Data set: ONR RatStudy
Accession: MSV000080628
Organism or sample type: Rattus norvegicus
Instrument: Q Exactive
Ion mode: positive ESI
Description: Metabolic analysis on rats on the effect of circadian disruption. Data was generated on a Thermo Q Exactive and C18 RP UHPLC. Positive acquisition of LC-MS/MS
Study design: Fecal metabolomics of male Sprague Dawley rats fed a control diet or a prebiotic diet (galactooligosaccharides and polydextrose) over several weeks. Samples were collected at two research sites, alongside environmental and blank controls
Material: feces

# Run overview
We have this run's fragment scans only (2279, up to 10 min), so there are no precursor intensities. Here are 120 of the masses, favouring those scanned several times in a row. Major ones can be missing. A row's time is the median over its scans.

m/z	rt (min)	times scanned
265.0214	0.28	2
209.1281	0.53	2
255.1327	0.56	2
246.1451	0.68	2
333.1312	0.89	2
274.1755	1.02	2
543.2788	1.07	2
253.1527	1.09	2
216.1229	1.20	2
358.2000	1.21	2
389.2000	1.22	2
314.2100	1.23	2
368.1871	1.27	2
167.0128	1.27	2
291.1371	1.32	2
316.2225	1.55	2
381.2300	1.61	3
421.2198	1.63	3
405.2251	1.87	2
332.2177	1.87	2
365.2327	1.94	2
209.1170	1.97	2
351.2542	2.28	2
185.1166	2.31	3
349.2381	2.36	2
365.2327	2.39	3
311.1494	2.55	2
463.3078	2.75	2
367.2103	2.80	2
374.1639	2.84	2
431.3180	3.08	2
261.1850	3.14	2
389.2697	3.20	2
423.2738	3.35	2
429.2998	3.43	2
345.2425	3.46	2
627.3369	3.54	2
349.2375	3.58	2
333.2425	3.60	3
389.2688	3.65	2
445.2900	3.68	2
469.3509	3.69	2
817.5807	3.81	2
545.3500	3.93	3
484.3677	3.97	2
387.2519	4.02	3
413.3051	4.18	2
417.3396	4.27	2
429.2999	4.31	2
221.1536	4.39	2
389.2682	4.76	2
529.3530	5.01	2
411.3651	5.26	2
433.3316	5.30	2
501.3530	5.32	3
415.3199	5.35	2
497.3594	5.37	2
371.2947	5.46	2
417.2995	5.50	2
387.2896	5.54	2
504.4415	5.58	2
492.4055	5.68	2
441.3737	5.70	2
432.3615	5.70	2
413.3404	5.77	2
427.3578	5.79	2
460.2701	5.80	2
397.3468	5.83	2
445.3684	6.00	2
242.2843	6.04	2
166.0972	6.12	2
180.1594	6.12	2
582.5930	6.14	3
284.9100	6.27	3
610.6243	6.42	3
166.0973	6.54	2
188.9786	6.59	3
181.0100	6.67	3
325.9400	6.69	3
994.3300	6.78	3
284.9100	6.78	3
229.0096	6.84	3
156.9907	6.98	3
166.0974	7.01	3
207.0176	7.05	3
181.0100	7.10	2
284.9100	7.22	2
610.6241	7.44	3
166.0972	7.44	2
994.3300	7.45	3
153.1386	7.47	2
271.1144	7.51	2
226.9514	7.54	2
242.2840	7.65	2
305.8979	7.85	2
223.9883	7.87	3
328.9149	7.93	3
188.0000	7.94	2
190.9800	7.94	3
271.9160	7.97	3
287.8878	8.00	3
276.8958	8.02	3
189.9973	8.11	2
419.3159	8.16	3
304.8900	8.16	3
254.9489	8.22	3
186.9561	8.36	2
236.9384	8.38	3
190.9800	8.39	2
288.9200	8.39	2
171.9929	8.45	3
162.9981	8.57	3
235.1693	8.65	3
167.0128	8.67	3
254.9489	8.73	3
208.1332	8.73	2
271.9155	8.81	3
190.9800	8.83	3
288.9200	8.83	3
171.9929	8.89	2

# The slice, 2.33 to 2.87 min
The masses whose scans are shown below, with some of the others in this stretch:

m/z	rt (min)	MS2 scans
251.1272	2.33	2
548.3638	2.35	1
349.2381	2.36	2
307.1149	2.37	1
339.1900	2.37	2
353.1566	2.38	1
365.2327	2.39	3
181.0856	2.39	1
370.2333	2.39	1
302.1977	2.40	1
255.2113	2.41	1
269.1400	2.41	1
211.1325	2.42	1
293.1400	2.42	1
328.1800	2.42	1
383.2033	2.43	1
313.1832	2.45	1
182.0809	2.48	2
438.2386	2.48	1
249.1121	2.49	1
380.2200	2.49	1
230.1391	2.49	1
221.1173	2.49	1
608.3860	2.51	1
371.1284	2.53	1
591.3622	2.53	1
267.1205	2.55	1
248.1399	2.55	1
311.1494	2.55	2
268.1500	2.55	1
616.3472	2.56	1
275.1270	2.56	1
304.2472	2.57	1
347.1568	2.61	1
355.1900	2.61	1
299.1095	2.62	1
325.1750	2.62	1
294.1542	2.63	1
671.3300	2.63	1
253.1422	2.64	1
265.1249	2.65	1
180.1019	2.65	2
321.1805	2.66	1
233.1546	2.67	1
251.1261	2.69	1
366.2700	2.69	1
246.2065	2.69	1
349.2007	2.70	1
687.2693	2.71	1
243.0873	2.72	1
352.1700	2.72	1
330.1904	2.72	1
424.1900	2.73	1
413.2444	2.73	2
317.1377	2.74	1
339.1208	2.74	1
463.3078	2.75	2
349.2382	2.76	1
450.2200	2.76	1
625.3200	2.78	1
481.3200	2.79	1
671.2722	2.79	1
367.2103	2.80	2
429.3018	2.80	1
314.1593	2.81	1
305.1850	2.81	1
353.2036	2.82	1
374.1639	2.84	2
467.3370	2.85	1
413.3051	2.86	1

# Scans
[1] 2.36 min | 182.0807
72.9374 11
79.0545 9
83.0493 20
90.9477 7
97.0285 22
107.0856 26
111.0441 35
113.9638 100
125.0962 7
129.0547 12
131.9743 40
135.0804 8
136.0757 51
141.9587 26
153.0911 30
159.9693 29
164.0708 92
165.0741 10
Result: Ion C9H12NO3+, likely [M+H]+ of C9H11NO3; structure open. Estimated probability 0.84.
Assigned peaks:
- 164.0708 C9H10NO2+
- 136.0757 C8H10NO+
- 129.0547 C6H9O3+
- 111.0441 C6H7O2+
- 107.0856 C8H11+
- 97.0285 C5H5O2+
- 83.0493 C5H7O+
- 79.0545 C6H7+

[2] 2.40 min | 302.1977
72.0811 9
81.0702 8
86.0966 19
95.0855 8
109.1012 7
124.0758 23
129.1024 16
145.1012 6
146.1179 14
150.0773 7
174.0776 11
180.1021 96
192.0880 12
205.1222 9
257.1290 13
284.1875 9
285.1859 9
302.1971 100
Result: Best ion formula, uncertain: C15H28NO5+. The call may need more than this one scan.

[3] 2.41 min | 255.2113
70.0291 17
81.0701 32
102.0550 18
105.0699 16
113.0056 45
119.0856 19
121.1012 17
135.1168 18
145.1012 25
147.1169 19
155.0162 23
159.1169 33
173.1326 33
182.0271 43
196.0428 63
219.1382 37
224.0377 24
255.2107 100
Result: The ion is C19H27+. This scan alone may not settle the call.

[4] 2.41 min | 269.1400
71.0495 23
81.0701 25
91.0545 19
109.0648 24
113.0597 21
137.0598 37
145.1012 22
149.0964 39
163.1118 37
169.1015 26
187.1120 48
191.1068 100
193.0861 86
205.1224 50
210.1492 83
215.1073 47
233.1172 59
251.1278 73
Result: Ion C14H21O5+, likely [M+H]+ of C14H20O5; structure open. Estimated probability 0.94.
Assigned peaks:
- 251.1278 C14H19O4+
- 233.1172 C14H17O3+
- 215.1073 C14H15O2+
- 205.1224 C13H17O2+
- 193.0861 C11H13O3+
- 191.1068 C12H15O2+
- 187.1120 C13H15O+
- 169.1015 C13H13+
- 163.1118 C11H15O+
- 149.0964 C10H13O+
- 145.1012 C11H13+
- 137.0598 C8H9O2+
- 113.0597 C6H9O2+
- 109.0648 C7H9O+
- 91.0545 C7H7+
- 81.0701 C6H9+
- 71.0495 C4H7O+
Structure candidates for C14H20O5 [M+H]+, most likely first:
- CC1CCC2CC(=O)OC3OC4(C)CCC1C23OO4: 33%
- CC1CCC2C(C)C(=O)OC3OC4CCC1C32OO4: 7%
- CC1CCC2C(C)C(=O)OC3OC4(C)CC1C32OO4: 6%
- none of these: 54%

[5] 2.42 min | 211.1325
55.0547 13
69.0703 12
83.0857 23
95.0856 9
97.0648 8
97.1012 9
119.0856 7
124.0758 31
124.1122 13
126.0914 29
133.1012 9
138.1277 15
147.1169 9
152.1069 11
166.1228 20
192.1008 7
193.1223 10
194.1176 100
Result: Ion C12H19O3+, likely [M+H]+ of C12H18O3; structure open. Much of the strong signal is not assigned to this ion.

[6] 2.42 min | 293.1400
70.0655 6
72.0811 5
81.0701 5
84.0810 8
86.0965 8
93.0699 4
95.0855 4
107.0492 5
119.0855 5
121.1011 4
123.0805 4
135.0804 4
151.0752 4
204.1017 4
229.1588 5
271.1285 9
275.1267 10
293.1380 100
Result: Small ions: 119.0855 C9H11+, 95.0855 C7H11+, 93.0699 C7H9+, 86.0965 C5H12N+, 84.0810 C5H10N+, 81.0701 C6H9+, 72.0811 C4H10N+, 70.0655 C4H8N+. No formula scored well. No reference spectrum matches.

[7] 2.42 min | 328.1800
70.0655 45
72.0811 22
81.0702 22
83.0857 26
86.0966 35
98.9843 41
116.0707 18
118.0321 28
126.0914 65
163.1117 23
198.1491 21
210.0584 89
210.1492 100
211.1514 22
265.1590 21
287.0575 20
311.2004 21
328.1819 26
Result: Small ions: 116.0707 C5H10NO2+, 86.0966 C5H12N+, 83.0857 C6H11+, 81.0702 C6H9+, 72.0811 C4H10N+, 70.0655 C4H8N+. No formula scored well. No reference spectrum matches.

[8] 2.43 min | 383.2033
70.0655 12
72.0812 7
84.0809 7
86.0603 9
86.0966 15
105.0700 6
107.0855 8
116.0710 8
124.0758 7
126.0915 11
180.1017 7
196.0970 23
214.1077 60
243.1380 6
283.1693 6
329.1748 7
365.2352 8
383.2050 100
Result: Small ions: 116.0710 C5H10NO2+, 107.0855 C8H11+, 105.0700 C8H9+, 86.0966 C5H12N+, 86.0603 C4H8NO+, 84.0809 C5H10N+, 72.0812 C4H10N+, 70.0655 C4H8N+. No formula scored well. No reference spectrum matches.

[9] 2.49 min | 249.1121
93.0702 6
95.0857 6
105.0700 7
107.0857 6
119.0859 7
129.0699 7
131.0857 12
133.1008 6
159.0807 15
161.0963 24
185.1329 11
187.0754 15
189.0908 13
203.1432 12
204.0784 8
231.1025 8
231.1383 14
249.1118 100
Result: The ion is C14H17O4+. Estimated probability 0.99.
Assigned peaks:
- 249.1118 C14H17O4+ precursor
- 231.1025 C14H15O3+
- 204.0784 C12H12O3+•
- 189.0908 C12H13O2+
- 187.0754 C12H11O2+
- 161.0963 C11H13O+
- 159.0807 C11H11O+
- 133.1008 C10H13+
- 131.0857 C10H11+
- 129.0699 C10H9+
- 119.0859 C9H11+
- 107.0857 C8H11+
- 105.0700 C8H9+
- 95.0857 C7H11+
- 93.0702 C7H9+

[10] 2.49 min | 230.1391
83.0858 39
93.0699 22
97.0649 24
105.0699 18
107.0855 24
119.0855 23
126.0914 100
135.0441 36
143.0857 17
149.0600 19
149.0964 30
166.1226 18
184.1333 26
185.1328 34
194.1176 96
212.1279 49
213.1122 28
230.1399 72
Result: Ion C11H20NO4+, likely [M+H]+ of C11H19NO4; structure open. Estimated probability 0.82.
Assigned peaks:
- 230.1399 C11H20NO4+ precursor
- 213.1122 C11H17O4+
- 212.1279 C11H18NO3+
- 194.1176 C11H16NO2+
- 184.1333 C10H18NO2+
- 166.1226 C10H16NO+
- 149.0964 C10H13O+
- 149.0600 C9H9O2+
- 135.0441 C8H7O2+
- 126.0914 C7H12NO+
- 119.0855 C9H11+
- 107.0855 C8H11+
- 105.0699 C8H9+
- 97.0649 C6H9O+
- 93.0699 C7H9+
- 83.0858 C6H11+

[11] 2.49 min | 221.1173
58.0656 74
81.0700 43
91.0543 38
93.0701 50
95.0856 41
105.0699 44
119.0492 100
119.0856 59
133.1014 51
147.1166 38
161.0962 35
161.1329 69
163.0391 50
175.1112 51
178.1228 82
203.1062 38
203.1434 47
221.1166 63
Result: The ion is C13H17O3+. Estimated probability 1.00.
Assigned peaks:
- 221.1166 C13H17O3+ precursor
- 203.1062 C13H15O2+
- 175.1112 C12H15O+
- 163.0391 C9H7O3+
- 161.0962 C11H13O+
- 147.1166 C11H15+
- 133.1014 C10H13+
- 119.0856 C9H11+
- 119.0492 C8H7O+
- 105.0699 C8H9+
- 95.0856 C7H11+
- 93.0701 C7H9+
- 91.0543 C7H7+
- 81.0700 C6H9+

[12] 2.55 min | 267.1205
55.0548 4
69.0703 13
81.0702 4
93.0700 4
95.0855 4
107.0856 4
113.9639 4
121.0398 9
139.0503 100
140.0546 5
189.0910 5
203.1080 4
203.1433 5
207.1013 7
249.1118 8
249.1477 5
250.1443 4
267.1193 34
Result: Best ion formula, uncertain: C14H19O5+. This scan alone may not settle the call. Much of the strong signal is not assigned to this ion.

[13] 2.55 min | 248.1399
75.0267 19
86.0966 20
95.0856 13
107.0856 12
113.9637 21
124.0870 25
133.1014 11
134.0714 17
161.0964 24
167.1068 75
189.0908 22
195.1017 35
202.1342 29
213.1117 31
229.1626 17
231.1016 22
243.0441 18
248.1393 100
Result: Ion C13H18N3O2+, likely [M+H]+ of C13H17N3O2; structure open. Estimated probability 0.95.
Assigned peaks:
- 248.1393 C13H18N3O2+ precursor
- 202.1342 C12H16N3+
- 195.1017 C9H13N3O2+•
- 189.0908 C12H13O2+
- 167.1068 C10H15O2+
- 161.0964 C11H13O+
- 134.0714 C7H8N3+
- 133.1014 C10H13+
- 124.0870 C6H10N3+
- 107.0856 C8H11+
- 95.0856 C7H11+
- 86.0966 C5H12N+
Structure candidates for C13H17N3O2 [M+H]+, most likely first:
- 2-(1H-benzimidazol-2-ylamino)-3-methylpentanoic acid, CCC(C)C(Nc1nc2ccccc2[nH]1)C(=O)O: 15%
- 2-(1H-benzimidazol-2-ylamino)-4-methylpentanoic acid, CC(C)CC(Nc1nc2ccccc2[nH]1)C(=O)O: 9%
- none of these: 76%

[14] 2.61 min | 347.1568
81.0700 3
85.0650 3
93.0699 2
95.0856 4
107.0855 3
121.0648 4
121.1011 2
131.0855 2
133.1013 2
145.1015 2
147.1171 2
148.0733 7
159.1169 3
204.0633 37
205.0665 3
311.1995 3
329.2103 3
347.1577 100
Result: Small ions: 159.1169 C12H15+, 147.1171 C11H15+, 145.1015 C11H13+, 133.1013 C10H13+, 131.0855 C10H11+, 107.0855 C8H11+, 95.0856 C7H11+, 93.0699 C7H9+, 81.0700 C6H9+. No formula scored well. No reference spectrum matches.

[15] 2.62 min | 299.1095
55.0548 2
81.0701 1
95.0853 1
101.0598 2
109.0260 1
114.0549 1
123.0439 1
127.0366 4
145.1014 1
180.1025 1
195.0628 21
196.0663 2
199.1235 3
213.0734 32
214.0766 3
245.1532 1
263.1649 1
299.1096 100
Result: [M+Na]+ of C12H20O7; best candidate, uncertain: 3R-[3R-(3R-Hydroxybutyryloxy)-butyryloxy)buteric acid, CC(O)CC(=O)OC(C)CC(=O)OC(C)CC(=O)O. Estimated probability 0.68.
Assigned peaks:
- 299.1096 C12H20NaO7+ precursor
- 213.0734 C8H14NaO5+
- 195.0628 C8H12NaO4+
- 127.0366 C4H8NaO3+
- 101.0598 C5H9O2+
- 55.0548 C4H7+
Structure candidates for C12H20O7 [M+Na]+, most likely first:
- 3R-[3R-(3R-Hydroxybutyryloxy)-butyryloxy)buteric acid, CC(O)CC(=O)OC(C)CC(=O)OC(C)CC(=O)O: 68%
- none of these: 32%

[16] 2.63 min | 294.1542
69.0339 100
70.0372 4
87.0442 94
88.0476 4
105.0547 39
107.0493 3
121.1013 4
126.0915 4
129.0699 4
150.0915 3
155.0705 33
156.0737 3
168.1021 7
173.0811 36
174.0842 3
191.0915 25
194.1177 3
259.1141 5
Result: Appears at about the same time as scan 15, and the two masses fit one molecule, C12H20O7, as [M+Na]+ there and [M+NH4]+ here. That would make the ion C12H24NO7+.
Assigned peaks:
- 191.0915 C8H15O5+
- 173.0811 C8H13O4+
- 168.1021 C9H14NO2+
- 155.0705 C8H11O3+
- 105.0547 C4H9O3+
- 87.0442 C4H7O2+
- 69.0339 C4H5O+
Structure candidates for C12H20O7 [M+NH4]+, most likely first:
- 3R-[3R-(3R-Hydroxybutyryloxy)-butyryloxy)buteric acid, CC(O)CC(=O)OC(C)CC(=O)OC(C)CC(=O)O: 47%
- 2-[3-(4-hydroxybutanoyloxy)butanoyloxy]butanoic acid, CCC(OC(=O)CC(C)OC(=O)CCCO)C(=O)O: 5%
- none of these: 48%

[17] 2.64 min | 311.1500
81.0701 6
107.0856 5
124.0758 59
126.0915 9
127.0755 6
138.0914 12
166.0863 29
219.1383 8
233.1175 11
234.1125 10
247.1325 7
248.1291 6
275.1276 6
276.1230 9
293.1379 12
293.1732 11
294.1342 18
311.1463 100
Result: Best ion formula, uncertain: C16H23O6+. This scan alone may not settle the call. Much of the strong signal is not assigned to this ion.

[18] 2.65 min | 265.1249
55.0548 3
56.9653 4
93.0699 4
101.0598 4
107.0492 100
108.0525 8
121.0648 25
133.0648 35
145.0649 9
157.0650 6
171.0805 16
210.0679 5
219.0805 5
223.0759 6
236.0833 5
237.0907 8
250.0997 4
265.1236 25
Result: The ion is C18H17O2+. Estimated probability 1.00.
Assigned peaks:
- 265.1236 C18H17O2+ precursor
- 237.0907 C16H13O2+
- 223.0759 C15H11O2+
- 219.0805 C16H11O+
- 171.0805 C12H11O+
- 157.0650 C11H9O+
- 145.0649 C10H9O+
- 133.0648 C9H9O+
- 121.0648 C8H9O+
- 107.0492 C7H7O+
Structure candidates, most likely first:
- 5,6,11,12-tetrahydrochrysene-2,8-diol, Oc1ccc2c(c1)CCC1=C2CCc2cc(O)ccc21 as [M+H]+: 6%
- 3'-methyl-2,2'-spirobi[1,3-dihydroindene]-1',5,5'-triol, CC1c2cc(O)ccc2C(O)C12Cc1ccc(O)cc1C2 as [M+H-H2O]+: 4%
- none of these: 90%

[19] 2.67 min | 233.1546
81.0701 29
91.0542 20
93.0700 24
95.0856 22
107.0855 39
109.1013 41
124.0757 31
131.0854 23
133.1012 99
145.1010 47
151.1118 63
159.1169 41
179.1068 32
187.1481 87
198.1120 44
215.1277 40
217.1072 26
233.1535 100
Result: The ion is C15H21O2+. Estimated probability 1.00.
Assigned peaks:
- 233.1535 C15H21O2+ precursor
- 187.1481 C14H19+
- 179.1068 C11H15O2+
- 159.1169 C12H15+
- 151.1118 C10H15O+
- 145.1010 C11H13+
- 133.1012 C10H13+
- 131.0854 C10H11+
- 109.1013 C8H13+
- 107.0855 C8H11+
- 95.0856 C7H11+
- 93.0700 C7H9+
- 91.0542 C7H7+
- 81.0701 C6H9+
Structure candidates for C15H20O2 [M+H]+, most likely first:
- C=C1C(=O)OC2CC3(C)CCCC(=C)C3CC12: 35%
- none of these: 65%

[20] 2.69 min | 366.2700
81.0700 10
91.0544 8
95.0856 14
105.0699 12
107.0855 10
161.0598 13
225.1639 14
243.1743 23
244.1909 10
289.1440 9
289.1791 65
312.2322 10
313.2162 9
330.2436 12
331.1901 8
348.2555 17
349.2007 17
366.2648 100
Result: Small ions: 107.0855 C8H11+, 105.0699 C8H9+, 95.0856 C7H11+, 91.0544 C7H7+, 81.0700 C6H9+. No formula scored well. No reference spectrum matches.

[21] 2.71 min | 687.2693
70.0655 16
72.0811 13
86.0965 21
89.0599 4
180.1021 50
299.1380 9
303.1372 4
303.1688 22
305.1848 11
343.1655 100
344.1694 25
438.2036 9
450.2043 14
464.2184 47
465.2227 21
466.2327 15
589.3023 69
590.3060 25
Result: Best ion formula, uncertain: C33H43N4O10S+. Estimated probability 0.54.
Assigned peaks:
- 589.3023 C33H41N4O6+
- 305.1848 C17H25N2O3+
- 303.1688 C17H23N2O3+
- 180.1021 C10H14NO2+
- 89.0599 C4H9O2+
- 86.0965 C5H12N+
- 72.0811 C4H10N+
- 70.0655 C4H8N+

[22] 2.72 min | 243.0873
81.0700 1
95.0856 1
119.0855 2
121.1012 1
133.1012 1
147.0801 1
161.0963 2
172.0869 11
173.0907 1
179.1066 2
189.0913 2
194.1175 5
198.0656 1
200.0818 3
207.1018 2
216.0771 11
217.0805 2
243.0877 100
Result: [M+H]+ of C12H10N4O2, probably lumichrome, Cc1cc2nc3[nH]c(=O)[nH]c(=O)c3nc2cc1C. Estimated probability 0.76.
Assigned peaks:
- 243.0877 C12H11N4O2+ precursor
- 216.0771 C11H10N3O2+
- 200.0818 C11H10N3O+
- 198.0656 C11H8N3O+
- 172.0869 C10H10N3+
- 147.0801 C10H11O+
- 119.0855 C9H11+
Structure candidates for C12H10N4O2 [M+H]+, most likely first:
- lumichrome, Cc1cc2nc3[nH]c(=O)[nH]c(=O)c3nc2cc1C: 76%
- 8,9-dimethyl-1H-pyrimido[5,4-c]cinnoline-2,4-dione, Cc1cc2nnc3c(=O)[nH]c(=O)[nH]c3c2cc1C: 5%
- none of these: 19%

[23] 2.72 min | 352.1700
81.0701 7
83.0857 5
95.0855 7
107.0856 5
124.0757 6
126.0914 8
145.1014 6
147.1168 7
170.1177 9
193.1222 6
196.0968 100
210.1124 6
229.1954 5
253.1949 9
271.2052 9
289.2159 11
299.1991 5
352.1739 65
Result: Small ions: 147.1168 C11H15+, 145.1014 C11H13+, 107.0856 C8H11+, 95.0855 C7H11+, 83.0857 C6H11+, 81.0701 C6H9+. No formula scored well. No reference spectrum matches.

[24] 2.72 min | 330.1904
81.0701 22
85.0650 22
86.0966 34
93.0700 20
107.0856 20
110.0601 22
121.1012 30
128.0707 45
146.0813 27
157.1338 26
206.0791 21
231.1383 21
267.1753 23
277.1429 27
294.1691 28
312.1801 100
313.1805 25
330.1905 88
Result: The ion is C16H28NO6+. This scan alone may not settle the call. Estimated probability 0.91.
Assigned peaks:
- 330.1905 C16H28NO6+ precursor
- 312.1801 C16H26NO5+
- 294.1691 C16H24NO4+
- 277.1429 C16H21O4+
- 231.1383 C15H19O2+
- 146.0813 C6H12NO3+
- 128.0707 C6H10NO2+
- 110.0601 C6H8NO+
- 107.0856 C8H11+
- 93.0700 C7H9+
- 86.0966 C5H12N+
- 85.0650 C5H9O+
- 81.0701 C6H9+

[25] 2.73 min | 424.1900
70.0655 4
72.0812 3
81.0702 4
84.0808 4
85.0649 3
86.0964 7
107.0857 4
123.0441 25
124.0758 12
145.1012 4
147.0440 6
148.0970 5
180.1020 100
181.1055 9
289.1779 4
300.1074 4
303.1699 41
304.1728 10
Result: Small ions: 86.0964 C5H12N+. Candidate ion formulas, none certain: C20H30N3O5S+ 0.12. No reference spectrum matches.

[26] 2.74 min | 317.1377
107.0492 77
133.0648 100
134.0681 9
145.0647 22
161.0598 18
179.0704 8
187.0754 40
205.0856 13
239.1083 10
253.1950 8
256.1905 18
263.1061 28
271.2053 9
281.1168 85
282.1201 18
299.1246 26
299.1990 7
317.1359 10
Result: Best ion formula, uncertain: C18H21O5+. Estimated probability 0.76.
Assigned peaks:
- 317.1359 C18H21O5+ precursor
- 281.1168 C18H17O3+
- 263.1061 C18H15O2+
- 239.1083 C16H15O2+
- 205.0856 C12H13O3+
- 187.0754 C12H11O2+
- 179.0704 C10H11O3+
- 161.0598 C10H9O2+
- 145.0647 C10H9O+
- 133.0648 C9H9O+
- 107.0492 C7H7O+

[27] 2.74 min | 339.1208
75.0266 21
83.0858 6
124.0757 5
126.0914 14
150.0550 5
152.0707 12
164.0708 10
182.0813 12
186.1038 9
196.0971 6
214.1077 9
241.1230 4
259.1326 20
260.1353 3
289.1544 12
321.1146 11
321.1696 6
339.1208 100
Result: Small ions: 83.0858 C6H11+. No formula scored well. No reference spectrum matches.

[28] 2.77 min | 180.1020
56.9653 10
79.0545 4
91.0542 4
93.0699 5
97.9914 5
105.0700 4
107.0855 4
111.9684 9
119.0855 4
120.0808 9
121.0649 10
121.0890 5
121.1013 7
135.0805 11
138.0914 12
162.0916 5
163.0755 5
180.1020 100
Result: Ion C10H14NO2+, likely [M+H]+ of C10H13NO2; structure open. Estimated probability 0.82.
Assigned peaks:
- 180.1020 C10H14NO2+ precursor
- 163.0755 C10H11O2+
- 162.0916 C10H12NO+
- 138.0914 C8H12NO+
- 135.0805 C9H11O+
- 121.0649 C8H9O+
- 120.0808 C8H10N+
- 119.0855 C9H11+
- 107.0855 C8H11+
- 105.0700 C8H9+
- 93.0699 C7H9+
- 91.0542 C7H7+
- 79.0545 C6H7+

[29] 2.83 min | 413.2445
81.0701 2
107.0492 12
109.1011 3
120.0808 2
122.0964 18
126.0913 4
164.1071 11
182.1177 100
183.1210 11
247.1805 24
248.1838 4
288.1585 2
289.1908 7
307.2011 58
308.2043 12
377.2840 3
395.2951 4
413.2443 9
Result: Best ion formula, uncertain: C24H33N2O4+. Estimated probability 0.79.
Assigned peaks:
- 413.2443 C24H33N2O4+ precursor
- 307.2011 C17H27N2O3+
- 289.1908 C17H25N2O2+
- 247.1805 C15H23N2O+
- 182.1177 C10H16NO2+
- 164.1071 C10H14NO+
- 122.0964 C8H12N+
- 107.0492 C7H7O+

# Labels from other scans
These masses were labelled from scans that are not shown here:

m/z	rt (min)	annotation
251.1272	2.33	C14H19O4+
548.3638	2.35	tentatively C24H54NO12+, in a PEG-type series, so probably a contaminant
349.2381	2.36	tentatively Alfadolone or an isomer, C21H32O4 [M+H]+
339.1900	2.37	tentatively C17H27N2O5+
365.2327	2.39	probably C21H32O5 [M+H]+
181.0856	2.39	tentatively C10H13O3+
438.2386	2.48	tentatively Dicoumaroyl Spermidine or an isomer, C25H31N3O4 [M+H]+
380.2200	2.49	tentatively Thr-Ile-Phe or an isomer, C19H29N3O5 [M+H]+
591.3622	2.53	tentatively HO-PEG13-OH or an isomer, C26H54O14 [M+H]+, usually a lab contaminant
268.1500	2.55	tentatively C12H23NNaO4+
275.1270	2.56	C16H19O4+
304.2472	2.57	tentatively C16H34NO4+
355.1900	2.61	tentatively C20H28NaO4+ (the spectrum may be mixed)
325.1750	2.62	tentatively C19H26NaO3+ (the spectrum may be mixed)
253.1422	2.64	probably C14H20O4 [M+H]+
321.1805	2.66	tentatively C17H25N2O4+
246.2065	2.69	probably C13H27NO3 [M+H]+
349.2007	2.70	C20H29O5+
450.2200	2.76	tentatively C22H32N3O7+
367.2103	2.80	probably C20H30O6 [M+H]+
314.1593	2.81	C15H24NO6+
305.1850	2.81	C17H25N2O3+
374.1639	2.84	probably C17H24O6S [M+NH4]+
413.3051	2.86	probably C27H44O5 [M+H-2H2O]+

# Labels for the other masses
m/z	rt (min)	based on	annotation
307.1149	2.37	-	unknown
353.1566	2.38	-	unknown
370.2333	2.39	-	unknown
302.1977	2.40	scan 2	tentatively C15H28NO5+
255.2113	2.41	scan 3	probably C19H27+
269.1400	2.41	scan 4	probably C14H20O5 [M+H]+
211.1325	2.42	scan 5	probably C12H18O3 [M+H]+ (the spectrum may be mixed)
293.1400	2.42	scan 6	unknown
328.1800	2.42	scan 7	unknown
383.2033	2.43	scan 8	unknown
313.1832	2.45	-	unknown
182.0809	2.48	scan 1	probably C9H11NO3 [M+H]+
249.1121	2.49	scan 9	C14H17O4+
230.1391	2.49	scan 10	probably C11H19NO4 [M+H]+
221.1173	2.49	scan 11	C13H17O3+
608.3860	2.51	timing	probably [M+NH4]+ of the molecule that gives 591.3622 (tentatively HO-PEG13-OH or an isomer), usually a lab contaminant
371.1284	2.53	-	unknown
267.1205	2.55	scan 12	tentatively C14H19O5+ (the spectrum may be mixed)
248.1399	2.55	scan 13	probably C13H17N3O2 [M+H]+
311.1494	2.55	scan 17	tentatively C16H23O6+ (the spectrum may be mixed)
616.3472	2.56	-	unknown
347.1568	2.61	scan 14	unknown
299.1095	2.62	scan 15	tentatively 3R-[3R-(3R-Hydroxybutyryloxy)-butyryloxy)buteric acid, C12H20O7 [M+Na]+
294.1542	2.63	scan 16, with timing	probably [M+NH4]+ of the molecule that gives 299.1095 (C12H20O7)
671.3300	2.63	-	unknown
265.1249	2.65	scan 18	C18H17O2+
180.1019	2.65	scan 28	probably C10H13NO2 [M+H]+
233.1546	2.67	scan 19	C15H21O2+
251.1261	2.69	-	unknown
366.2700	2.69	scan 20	unknown
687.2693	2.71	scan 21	tentatively C33H43N4O10S+
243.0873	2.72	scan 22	likely lumichrome, C12H10N4O2 [M+H]+
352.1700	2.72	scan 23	unknown
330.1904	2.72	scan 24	probably C16H28NO6+
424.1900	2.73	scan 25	unknown
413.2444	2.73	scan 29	tentatively C24H33N2O4+
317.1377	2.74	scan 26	tentatively C18H21O5+
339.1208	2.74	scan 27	unknown
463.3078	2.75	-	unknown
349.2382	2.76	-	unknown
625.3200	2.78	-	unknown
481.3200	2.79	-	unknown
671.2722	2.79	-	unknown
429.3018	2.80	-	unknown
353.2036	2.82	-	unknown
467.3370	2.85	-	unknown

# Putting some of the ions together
- At 2.53 min, 2 masses probably come from one molecule, tentatively HO-PEG13-OH or an isomer (C26H54O14), usually a lab contaminant: 591.3622 [M+H]+ and 608.3860 [M+NH4]+.
- At 2.62 min, 2 masses probably come from one molecule, tentatively 3R-[3R-(3R-Hydroxybutyryloxy)-butyryloxy)buteric acid (C12H20O7): 299.1095 [M+Na]+ and 294.1542 [M+NH4]+.